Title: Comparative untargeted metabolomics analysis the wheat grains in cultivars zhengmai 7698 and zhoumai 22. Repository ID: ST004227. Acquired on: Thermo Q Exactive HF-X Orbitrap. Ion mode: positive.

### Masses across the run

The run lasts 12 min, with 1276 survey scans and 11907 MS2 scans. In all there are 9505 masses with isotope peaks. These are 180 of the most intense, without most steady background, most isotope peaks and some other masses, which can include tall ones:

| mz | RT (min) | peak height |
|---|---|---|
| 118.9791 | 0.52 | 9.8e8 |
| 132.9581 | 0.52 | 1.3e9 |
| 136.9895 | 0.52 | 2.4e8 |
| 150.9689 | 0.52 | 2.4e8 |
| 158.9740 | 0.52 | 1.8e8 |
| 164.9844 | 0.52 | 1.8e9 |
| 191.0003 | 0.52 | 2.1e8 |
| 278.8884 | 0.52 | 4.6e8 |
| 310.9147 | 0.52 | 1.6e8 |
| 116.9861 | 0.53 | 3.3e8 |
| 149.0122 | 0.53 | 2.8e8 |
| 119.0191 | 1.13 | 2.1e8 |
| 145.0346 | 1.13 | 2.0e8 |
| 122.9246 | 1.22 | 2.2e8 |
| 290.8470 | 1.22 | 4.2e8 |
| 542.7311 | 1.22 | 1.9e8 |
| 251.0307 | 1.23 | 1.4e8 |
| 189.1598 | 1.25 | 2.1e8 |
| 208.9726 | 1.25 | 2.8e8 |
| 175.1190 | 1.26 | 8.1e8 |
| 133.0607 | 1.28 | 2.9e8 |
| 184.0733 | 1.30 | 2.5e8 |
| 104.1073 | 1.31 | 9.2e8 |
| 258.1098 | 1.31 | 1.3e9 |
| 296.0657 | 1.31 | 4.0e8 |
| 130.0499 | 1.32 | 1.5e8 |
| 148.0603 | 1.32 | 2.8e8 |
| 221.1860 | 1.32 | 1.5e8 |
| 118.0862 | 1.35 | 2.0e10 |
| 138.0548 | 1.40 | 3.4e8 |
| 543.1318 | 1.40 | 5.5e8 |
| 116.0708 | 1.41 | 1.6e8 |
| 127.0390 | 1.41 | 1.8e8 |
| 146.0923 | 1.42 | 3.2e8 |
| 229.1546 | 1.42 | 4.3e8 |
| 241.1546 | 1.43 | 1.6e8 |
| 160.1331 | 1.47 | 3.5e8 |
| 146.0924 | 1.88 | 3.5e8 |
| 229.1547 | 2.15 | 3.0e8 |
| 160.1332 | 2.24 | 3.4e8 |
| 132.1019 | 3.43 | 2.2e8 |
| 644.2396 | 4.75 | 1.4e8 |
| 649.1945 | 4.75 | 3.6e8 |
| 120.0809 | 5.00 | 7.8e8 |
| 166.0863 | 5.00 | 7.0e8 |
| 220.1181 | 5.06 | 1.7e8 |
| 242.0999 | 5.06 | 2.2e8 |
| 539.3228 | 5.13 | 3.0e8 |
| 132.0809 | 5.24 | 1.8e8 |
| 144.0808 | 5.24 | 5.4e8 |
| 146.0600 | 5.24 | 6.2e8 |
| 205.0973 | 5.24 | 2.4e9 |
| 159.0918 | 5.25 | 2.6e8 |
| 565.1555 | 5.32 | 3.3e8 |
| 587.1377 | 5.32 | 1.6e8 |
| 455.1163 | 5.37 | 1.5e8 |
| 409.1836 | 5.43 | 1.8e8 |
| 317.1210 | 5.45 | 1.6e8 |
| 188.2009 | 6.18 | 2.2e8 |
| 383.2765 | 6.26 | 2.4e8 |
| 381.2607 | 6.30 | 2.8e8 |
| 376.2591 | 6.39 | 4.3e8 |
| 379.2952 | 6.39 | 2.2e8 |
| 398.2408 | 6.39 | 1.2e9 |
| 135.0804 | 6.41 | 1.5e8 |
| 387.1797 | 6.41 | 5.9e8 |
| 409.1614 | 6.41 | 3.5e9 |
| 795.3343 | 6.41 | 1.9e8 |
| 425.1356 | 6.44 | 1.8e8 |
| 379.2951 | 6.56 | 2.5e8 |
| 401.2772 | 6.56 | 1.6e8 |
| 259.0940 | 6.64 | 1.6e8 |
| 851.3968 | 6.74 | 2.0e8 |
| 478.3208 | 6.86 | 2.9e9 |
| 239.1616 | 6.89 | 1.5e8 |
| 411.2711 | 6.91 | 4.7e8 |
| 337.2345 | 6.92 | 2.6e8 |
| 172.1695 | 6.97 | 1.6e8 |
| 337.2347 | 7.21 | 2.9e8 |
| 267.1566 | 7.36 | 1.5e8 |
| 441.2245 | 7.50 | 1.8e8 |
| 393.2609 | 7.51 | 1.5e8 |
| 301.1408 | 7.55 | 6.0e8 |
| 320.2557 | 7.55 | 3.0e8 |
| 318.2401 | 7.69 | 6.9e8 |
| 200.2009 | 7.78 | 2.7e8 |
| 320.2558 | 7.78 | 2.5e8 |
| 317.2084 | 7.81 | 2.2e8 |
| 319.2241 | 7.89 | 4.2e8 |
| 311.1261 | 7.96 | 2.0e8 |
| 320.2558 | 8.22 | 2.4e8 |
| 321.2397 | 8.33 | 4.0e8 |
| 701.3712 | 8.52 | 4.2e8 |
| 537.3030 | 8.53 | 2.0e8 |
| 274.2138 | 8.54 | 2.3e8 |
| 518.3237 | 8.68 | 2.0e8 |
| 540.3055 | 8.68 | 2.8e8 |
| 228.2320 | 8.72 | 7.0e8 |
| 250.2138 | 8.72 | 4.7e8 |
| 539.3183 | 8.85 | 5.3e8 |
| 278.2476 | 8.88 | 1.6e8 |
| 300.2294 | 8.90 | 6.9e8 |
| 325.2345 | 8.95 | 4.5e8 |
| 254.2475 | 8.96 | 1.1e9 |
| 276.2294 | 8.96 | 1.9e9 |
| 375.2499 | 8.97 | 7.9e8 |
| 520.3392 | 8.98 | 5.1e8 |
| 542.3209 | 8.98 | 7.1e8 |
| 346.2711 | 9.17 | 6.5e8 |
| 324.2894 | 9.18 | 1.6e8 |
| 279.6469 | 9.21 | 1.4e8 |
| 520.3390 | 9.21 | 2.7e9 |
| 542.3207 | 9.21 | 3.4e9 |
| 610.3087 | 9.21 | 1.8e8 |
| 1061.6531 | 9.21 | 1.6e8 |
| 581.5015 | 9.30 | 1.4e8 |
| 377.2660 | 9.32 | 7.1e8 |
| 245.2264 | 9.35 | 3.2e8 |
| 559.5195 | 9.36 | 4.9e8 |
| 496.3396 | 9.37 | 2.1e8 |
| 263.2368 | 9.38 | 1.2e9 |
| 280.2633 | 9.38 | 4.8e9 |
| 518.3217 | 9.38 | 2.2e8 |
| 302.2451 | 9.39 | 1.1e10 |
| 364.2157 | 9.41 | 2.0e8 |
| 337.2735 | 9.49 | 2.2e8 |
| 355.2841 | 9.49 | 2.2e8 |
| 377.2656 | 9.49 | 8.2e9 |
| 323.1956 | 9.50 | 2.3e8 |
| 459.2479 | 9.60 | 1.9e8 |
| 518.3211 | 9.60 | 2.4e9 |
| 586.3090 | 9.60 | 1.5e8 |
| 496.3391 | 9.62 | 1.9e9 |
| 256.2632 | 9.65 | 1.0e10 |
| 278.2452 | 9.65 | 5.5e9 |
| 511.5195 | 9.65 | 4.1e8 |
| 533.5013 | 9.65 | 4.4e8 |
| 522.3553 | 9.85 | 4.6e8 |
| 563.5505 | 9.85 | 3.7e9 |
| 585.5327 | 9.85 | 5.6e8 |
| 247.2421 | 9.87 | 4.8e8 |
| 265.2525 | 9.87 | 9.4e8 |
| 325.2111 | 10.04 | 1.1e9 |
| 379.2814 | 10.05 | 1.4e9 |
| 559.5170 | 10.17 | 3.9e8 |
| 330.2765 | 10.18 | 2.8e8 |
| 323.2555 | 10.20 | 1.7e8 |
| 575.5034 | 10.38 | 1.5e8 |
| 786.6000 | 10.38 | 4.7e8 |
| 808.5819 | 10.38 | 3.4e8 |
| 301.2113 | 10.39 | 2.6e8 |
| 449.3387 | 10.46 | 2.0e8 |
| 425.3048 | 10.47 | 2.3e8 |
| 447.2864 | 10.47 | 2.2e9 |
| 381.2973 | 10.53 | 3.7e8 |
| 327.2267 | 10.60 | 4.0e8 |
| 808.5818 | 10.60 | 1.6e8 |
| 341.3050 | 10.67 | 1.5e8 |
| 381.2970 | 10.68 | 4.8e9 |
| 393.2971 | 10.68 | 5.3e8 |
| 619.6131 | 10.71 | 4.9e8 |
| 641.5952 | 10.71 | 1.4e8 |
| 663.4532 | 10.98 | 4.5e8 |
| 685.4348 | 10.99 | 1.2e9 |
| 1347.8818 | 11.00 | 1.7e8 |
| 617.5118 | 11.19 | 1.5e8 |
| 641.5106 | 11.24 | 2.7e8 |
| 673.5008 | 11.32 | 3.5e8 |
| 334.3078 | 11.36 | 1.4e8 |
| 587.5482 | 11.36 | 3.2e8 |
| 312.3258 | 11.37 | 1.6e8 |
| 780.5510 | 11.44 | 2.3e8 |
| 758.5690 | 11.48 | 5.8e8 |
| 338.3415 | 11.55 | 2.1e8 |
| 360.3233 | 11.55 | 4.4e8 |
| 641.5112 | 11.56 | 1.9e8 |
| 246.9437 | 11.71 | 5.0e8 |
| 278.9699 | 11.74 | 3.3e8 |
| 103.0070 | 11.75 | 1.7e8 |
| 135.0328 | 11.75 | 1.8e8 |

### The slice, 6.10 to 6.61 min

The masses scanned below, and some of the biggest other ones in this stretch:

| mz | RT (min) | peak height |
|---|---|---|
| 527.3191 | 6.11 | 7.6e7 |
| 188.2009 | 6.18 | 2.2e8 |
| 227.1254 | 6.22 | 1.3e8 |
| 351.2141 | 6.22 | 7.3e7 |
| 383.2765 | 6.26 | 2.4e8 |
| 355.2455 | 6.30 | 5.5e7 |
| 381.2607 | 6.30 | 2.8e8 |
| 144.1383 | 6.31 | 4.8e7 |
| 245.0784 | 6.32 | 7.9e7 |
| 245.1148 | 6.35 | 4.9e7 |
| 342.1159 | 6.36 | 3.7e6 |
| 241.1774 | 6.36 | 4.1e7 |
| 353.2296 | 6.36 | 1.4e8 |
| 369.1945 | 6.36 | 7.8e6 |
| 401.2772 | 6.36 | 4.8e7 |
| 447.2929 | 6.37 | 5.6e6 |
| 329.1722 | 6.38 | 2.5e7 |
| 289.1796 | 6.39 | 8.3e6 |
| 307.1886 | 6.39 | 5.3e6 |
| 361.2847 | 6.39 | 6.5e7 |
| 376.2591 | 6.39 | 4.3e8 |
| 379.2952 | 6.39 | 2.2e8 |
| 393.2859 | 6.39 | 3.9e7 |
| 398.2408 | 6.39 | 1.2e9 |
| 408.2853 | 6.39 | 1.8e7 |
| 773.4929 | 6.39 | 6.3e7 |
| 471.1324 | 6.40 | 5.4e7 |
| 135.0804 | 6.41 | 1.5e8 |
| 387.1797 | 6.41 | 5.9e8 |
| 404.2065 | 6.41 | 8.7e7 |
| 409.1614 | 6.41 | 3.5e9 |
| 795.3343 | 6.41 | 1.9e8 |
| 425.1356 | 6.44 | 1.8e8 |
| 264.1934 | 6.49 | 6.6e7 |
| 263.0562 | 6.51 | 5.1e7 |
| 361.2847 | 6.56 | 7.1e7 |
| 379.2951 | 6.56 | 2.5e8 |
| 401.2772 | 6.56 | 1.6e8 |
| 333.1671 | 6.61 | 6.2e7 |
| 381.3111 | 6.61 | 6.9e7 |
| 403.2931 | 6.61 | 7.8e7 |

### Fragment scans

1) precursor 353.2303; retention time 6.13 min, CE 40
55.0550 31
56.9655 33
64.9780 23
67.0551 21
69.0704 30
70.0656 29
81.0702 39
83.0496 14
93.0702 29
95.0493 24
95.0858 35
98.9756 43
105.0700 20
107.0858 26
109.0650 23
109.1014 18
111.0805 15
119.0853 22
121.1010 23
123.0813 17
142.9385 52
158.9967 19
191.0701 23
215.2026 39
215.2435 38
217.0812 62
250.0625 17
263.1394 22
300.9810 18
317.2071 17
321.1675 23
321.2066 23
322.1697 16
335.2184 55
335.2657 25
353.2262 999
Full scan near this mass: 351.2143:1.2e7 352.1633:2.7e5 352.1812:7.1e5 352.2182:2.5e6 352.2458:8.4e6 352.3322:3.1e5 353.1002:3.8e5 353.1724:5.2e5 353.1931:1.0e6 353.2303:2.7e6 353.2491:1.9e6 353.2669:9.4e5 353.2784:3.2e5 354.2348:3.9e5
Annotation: By mass alone: 95.0858 C7H11+, 81.0702 C6H9+, 70.0656 C4H8N+, 69.0704 C5H9+, 55.0550 C4H7+. Possible markers: 70.0656 (proline immonium). No confident formula. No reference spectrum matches. The spectrum may be mixed.

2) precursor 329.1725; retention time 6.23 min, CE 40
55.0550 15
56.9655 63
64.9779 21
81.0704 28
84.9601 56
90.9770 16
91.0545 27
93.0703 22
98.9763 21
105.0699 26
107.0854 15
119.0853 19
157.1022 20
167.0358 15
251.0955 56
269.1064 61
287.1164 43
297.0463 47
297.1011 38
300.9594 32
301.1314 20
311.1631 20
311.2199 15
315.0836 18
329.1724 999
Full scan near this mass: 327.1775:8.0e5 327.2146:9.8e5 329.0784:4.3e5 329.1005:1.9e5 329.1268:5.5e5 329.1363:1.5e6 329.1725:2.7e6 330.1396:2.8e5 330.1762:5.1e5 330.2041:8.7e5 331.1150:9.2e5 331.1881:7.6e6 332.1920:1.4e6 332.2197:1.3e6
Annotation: Neutral losses: H2O to 311.1631. By mass alone: 157.1022 C12H13+, 105.0699 C8H9+, 93.0703 C7H9+, 91.0545 C7H7+, 81.0704 C6H9+. Possible markers: 91.0545 (benzyl or tropylium). No confident formula. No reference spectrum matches.

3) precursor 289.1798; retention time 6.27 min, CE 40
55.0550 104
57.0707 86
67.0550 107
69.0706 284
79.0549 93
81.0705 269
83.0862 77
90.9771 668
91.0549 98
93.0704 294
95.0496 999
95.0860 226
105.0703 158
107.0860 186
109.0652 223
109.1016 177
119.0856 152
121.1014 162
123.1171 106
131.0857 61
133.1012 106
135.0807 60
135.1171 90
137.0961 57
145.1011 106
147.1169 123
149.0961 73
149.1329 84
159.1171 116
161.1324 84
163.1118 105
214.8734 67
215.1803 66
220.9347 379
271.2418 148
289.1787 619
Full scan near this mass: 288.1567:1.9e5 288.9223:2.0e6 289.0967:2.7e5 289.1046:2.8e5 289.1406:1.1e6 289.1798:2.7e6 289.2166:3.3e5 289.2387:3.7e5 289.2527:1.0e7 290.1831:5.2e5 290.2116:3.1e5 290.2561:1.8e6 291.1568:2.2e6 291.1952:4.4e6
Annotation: Tentative composition C18H25O3+. Confidence 0.88. The spectrum may be mixed.
Chance of each structure for C18H24O3 [M+H]+:
- Estriol, CC12CCC3c4ccc(O)cc4CCC3C1CC(O)C2O (0.24)
- Hynapene B, CC1=C(C=CC=CC(=O)O)C2C(C)CC(C)CC2CC1=O (0.05)
- not listed (0.71)

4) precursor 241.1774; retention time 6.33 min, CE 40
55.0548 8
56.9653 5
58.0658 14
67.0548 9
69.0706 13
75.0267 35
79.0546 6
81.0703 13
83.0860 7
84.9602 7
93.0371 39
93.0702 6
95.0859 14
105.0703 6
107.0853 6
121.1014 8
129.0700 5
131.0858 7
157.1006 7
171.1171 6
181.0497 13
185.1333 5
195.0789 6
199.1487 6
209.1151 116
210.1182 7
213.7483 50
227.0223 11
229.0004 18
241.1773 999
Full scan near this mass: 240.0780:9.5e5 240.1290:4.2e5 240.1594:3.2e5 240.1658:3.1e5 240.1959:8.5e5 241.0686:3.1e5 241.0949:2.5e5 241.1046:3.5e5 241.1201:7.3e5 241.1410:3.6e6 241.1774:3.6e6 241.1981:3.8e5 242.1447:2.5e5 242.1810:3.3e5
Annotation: Tentative composition C12H26NaO3+. This spectrum alone may not be enough to confirm it. The spectrum may be mixed.

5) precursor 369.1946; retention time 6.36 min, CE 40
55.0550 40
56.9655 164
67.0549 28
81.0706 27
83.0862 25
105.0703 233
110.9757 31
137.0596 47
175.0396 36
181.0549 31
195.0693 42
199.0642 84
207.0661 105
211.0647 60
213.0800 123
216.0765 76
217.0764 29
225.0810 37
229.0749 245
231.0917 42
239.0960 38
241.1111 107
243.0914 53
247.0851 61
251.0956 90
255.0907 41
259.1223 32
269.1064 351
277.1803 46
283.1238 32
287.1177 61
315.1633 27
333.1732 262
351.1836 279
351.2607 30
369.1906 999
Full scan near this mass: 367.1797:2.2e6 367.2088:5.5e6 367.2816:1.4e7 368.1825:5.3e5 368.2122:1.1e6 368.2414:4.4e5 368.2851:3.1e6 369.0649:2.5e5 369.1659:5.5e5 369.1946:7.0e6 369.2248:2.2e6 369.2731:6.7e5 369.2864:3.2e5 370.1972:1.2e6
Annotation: Likely calcium adduct ion: CaC18H33O5+. Confidence 0.58.

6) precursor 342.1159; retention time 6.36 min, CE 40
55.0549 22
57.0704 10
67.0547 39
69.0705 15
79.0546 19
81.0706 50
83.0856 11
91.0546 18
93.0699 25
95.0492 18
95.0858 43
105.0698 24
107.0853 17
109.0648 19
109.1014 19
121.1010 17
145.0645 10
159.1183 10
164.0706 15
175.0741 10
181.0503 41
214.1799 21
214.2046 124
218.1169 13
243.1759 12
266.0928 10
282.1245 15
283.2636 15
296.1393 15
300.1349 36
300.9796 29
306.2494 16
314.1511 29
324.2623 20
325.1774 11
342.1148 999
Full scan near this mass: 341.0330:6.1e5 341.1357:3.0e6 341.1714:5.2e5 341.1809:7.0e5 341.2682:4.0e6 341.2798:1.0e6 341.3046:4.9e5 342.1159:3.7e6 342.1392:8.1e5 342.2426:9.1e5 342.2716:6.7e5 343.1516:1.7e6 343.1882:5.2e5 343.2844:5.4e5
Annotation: By mass alone: 105.0698 C8H9+, 95.0858 C7H11+, 93.0699 C7H9+, 81.0706 C6H9+, 67.0547 C5H7+. No confident formula. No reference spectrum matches.

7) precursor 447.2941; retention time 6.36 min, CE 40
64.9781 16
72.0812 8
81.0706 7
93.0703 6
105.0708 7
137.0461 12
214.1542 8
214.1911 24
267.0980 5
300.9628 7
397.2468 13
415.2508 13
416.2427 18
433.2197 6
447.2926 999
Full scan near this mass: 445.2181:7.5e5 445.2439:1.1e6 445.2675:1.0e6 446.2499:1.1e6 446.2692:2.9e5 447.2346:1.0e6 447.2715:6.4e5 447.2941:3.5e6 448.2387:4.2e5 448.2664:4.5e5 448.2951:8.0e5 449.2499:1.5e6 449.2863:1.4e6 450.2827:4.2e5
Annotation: By mass alone: 137.0461 C5H5N4O+, 105.0708 C8H9+, 93.0703 C7H9+, 81.0706 C6H9+, 72.0812 C4H10N+. No confident formula. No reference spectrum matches.

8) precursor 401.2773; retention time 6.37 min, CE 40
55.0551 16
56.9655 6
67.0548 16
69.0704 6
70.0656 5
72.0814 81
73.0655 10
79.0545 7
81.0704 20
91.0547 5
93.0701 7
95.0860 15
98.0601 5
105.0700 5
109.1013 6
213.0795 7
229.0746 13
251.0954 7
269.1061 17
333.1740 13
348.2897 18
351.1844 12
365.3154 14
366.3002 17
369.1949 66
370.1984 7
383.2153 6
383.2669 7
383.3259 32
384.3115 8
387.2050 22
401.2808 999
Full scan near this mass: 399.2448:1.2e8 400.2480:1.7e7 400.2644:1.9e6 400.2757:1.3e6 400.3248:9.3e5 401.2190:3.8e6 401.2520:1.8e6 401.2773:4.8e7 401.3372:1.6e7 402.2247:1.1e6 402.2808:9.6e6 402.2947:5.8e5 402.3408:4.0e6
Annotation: Tentative composition C22H38N2NaO3+. Another ion of the same compound would help confirm this.

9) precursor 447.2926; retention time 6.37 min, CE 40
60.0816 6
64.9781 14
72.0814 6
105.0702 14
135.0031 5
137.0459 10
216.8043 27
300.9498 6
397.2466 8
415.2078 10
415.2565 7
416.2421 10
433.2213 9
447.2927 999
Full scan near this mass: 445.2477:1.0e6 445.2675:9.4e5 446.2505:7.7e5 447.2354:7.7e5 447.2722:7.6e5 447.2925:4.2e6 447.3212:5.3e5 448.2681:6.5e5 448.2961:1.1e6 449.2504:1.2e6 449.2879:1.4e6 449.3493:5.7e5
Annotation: By mass alone: 105.0702 C8H9+, 72.0814 C4H10N+, 60.0816 C3H10N+. No confident formula. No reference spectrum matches.

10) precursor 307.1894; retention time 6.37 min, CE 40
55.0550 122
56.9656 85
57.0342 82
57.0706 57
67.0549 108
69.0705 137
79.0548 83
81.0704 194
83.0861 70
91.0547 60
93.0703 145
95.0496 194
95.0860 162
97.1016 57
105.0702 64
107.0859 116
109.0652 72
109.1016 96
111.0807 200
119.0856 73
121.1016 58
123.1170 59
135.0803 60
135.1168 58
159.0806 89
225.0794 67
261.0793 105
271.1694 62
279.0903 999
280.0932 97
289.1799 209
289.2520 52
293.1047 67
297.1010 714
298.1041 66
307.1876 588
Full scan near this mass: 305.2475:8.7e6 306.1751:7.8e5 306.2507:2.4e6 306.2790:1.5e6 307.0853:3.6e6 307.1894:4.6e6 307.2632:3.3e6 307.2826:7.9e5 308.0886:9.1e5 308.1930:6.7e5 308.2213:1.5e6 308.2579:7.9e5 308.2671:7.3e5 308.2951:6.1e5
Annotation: By mass alone: 111.0807 C7H11O+, 95.0860 C7H11+, 95.0496 C6H7O+, 93.0703 C7H9+, 81.0704 C6H9+. No confident formula. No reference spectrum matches. The spectrum may be mixed.

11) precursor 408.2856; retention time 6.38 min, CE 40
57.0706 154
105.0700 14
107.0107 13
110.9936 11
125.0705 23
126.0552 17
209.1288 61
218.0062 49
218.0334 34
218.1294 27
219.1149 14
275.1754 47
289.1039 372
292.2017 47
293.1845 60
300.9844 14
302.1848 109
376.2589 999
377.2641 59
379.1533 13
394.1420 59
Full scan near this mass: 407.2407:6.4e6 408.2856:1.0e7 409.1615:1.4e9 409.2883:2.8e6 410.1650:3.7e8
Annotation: Peaks explained: 376.2589 C21H34N3O3+, 209.1288 C11H17N2O2+, 57.0706 C4H9+. Tentative composition C22H38N3O4+. Confidence 0.51.

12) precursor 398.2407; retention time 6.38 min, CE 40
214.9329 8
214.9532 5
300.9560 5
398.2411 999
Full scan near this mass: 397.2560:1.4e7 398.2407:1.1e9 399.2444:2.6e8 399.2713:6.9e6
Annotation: Composition C21H33N3NaO3+; not identified further. Another ion of the same compound would help confirm this.

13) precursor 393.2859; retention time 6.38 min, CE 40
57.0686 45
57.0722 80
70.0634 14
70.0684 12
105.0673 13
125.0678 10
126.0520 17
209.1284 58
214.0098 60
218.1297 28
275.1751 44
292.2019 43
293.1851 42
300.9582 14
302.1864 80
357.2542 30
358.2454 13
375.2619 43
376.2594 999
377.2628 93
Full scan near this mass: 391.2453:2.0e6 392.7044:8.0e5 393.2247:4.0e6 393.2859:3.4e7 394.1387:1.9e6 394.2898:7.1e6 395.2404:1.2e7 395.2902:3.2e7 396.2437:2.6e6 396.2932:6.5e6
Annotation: Appears at about the same time as scan 12, and together they fit one molecule, C21H33N3O3, as [M+Na]+ there and [M+NH4]+ here. Neutral losses: NH3 to 376.2594. Fragment formulas: 376.2594 C21H34N3O3+, 209.1284 C11H17N2O2+. [M+NH4]+ of C21H33N3O3; best candidate, uncertain: CC(C)(C)C(=O)Nc1cc(NC(=O)C(C)(C)C)cc(NC(=O)C(C)(C)C)c1. Confidence 0.65. Class: Benzene and substituted derivatives.
Chance of each structure for C21H33N3O3 [M+NH4]+:
- CC(C)(C)C(=O)Nc1cc(NC(=O)C(C)(C)C)cc(NC(=O)C(C)(C)C)c1 (0.65)
- N-[3,5-bis(2-methylbutanoylamino)phenyl]-2-methylbutanamide, CCC(C)C(=O)Nc1cc(NC(=O)C(C)CC)cc(NC(=O)C(C)CC)c1 (0.05)
- not listed (0.30)

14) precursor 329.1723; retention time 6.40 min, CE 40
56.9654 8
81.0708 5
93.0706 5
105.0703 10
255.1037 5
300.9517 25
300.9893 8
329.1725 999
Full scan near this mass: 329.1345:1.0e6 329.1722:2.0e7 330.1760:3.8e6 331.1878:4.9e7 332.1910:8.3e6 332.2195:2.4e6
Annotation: By mass alone: 105.0703 C8H9+, 93.0706 C7H9+, 81.0708 C6H9+. No confident formula. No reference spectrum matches.

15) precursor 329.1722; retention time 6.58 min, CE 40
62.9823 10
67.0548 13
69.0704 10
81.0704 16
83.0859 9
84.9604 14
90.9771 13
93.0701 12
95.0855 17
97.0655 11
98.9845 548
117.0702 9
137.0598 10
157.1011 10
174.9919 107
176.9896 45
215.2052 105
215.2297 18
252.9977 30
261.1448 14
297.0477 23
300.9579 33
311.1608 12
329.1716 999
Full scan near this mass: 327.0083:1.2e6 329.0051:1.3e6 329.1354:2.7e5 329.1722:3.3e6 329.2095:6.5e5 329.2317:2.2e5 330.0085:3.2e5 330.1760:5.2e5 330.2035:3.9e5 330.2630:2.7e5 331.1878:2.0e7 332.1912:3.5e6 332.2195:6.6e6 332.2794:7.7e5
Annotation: No confident formula. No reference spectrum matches.

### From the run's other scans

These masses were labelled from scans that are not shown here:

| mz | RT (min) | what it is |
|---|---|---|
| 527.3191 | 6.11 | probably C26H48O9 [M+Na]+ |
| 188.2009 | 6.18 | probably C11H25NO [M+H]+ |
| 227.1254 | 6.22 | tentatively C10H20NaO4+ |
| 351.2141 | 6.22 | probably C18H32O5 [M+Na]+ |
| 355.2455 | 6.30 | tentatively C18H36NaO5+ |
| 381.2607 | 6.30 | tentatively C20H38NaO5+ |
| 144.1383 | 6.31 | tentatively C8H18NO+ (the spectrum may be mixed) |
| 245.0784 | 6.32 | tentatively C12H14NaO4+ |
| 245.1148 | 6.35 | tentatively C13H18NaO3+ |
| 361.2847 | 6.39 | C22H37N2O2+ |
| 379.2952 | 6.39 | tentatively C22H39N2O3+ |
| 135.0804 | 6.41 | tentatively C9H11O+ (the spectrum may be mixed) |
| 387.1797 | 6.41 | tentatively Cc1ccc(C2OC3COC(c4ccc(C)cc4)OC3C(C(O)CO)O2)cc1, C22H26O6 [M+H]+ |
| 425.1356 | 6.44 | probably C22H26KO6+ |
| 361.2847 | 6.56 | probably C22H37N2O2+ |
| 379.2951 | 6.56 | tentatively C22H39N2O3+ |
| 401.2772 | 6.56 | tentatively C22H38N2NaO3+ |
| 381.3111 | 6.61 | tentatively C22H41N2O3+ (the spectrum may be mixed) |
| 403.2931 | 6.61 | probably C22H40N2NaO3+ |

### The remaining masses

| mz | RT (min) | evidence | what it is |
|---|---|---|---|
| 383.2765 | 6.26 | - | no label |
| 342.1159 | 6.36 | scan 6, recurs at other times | no label (perhaps background, or a peak's tail) |
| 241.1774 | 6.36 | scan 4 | tentatively C12H26NaO3+ (the spectrum may be mixed) |
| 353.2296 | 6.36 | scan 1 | no label |
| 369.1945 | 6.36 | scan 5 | probably a calcium adduct ion |
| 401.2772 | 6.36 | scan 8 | tentatively C22H38N2NaO3+ |
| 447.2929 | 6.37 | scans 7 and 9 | no label |
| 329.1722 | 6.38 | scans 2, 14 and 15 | no label |
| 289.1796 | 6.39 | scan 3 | tentatively C18H25O3+ (the spectrum may be mixed) |
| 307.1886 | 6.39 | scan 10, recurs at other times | no label (perhaps background, or a peak's tail) |
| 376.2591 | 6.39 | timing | probably [M+H]+ of the molecule that gives 393.2859 (C21H33N3O3), usually a lab contaminant |
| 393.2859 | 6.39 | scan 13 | tentatively CC(C)(C)C(=O)Nc1cc(NC(=O)C(C)(C)C)cc(NC(=O)C(C)(C)C)c1, C21H33N3O3 [M+NH4]+, usually a lab contaminant |
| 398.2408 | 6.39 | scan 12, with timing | probably [M+Na]+ of the molecule that gives 393.2859 (C21H33N3O3), usually a lab contaminant |
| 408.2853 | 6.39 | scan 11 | tentatively C22H38N3O4+ |
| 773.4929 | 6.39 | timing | probably [2M+Na]+ of the molecule that gives 393.2859 (C21H33N3O3), usually a lab contaminant |
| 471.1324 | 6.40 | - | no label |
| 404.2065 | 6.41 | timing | probably [M+NH4]+ of the molecule that gives 387.1797 (C22H26O6) |
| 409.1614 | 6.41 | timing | probably [M+Na]+ of the molecule that gives 387.1797 (C22H26O6) |
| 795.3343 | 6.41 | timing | probably [2M+Na]+ of the molecule that gives 387.1797 (C22H26O6) |
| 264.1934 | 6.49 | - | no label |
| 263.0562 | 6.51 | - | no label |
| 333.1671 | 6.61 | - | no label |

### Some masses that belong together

- At 6.39 min, 4 masses probably come from one molecule, tentatively CC(C)(C)C(=O)Nc1cc(NC(=O)C(C)(C)C)cc(NC(=O)C(C)(C)C)c1 (C21H33N3O3), usually a lab contaminant: 393.2859 [M+NH4]+, 376.2591 [M+H]+, 398.2408 [M+Na]+ and 773.4929 [2M+Na]+.
- At 6.41 min, 4 masses probably come from one molecule, tentatively Cc1ccc(C2OC3COC(c4ccc(C)cc4)OC3C(C(O)CO)O2)cc1 (C22H26O6): 387.1797 [M+H]+, 409.1614 [M+Na]+, 404.2065 [M+NH4]+ and 795.3343 [2M+Na]+.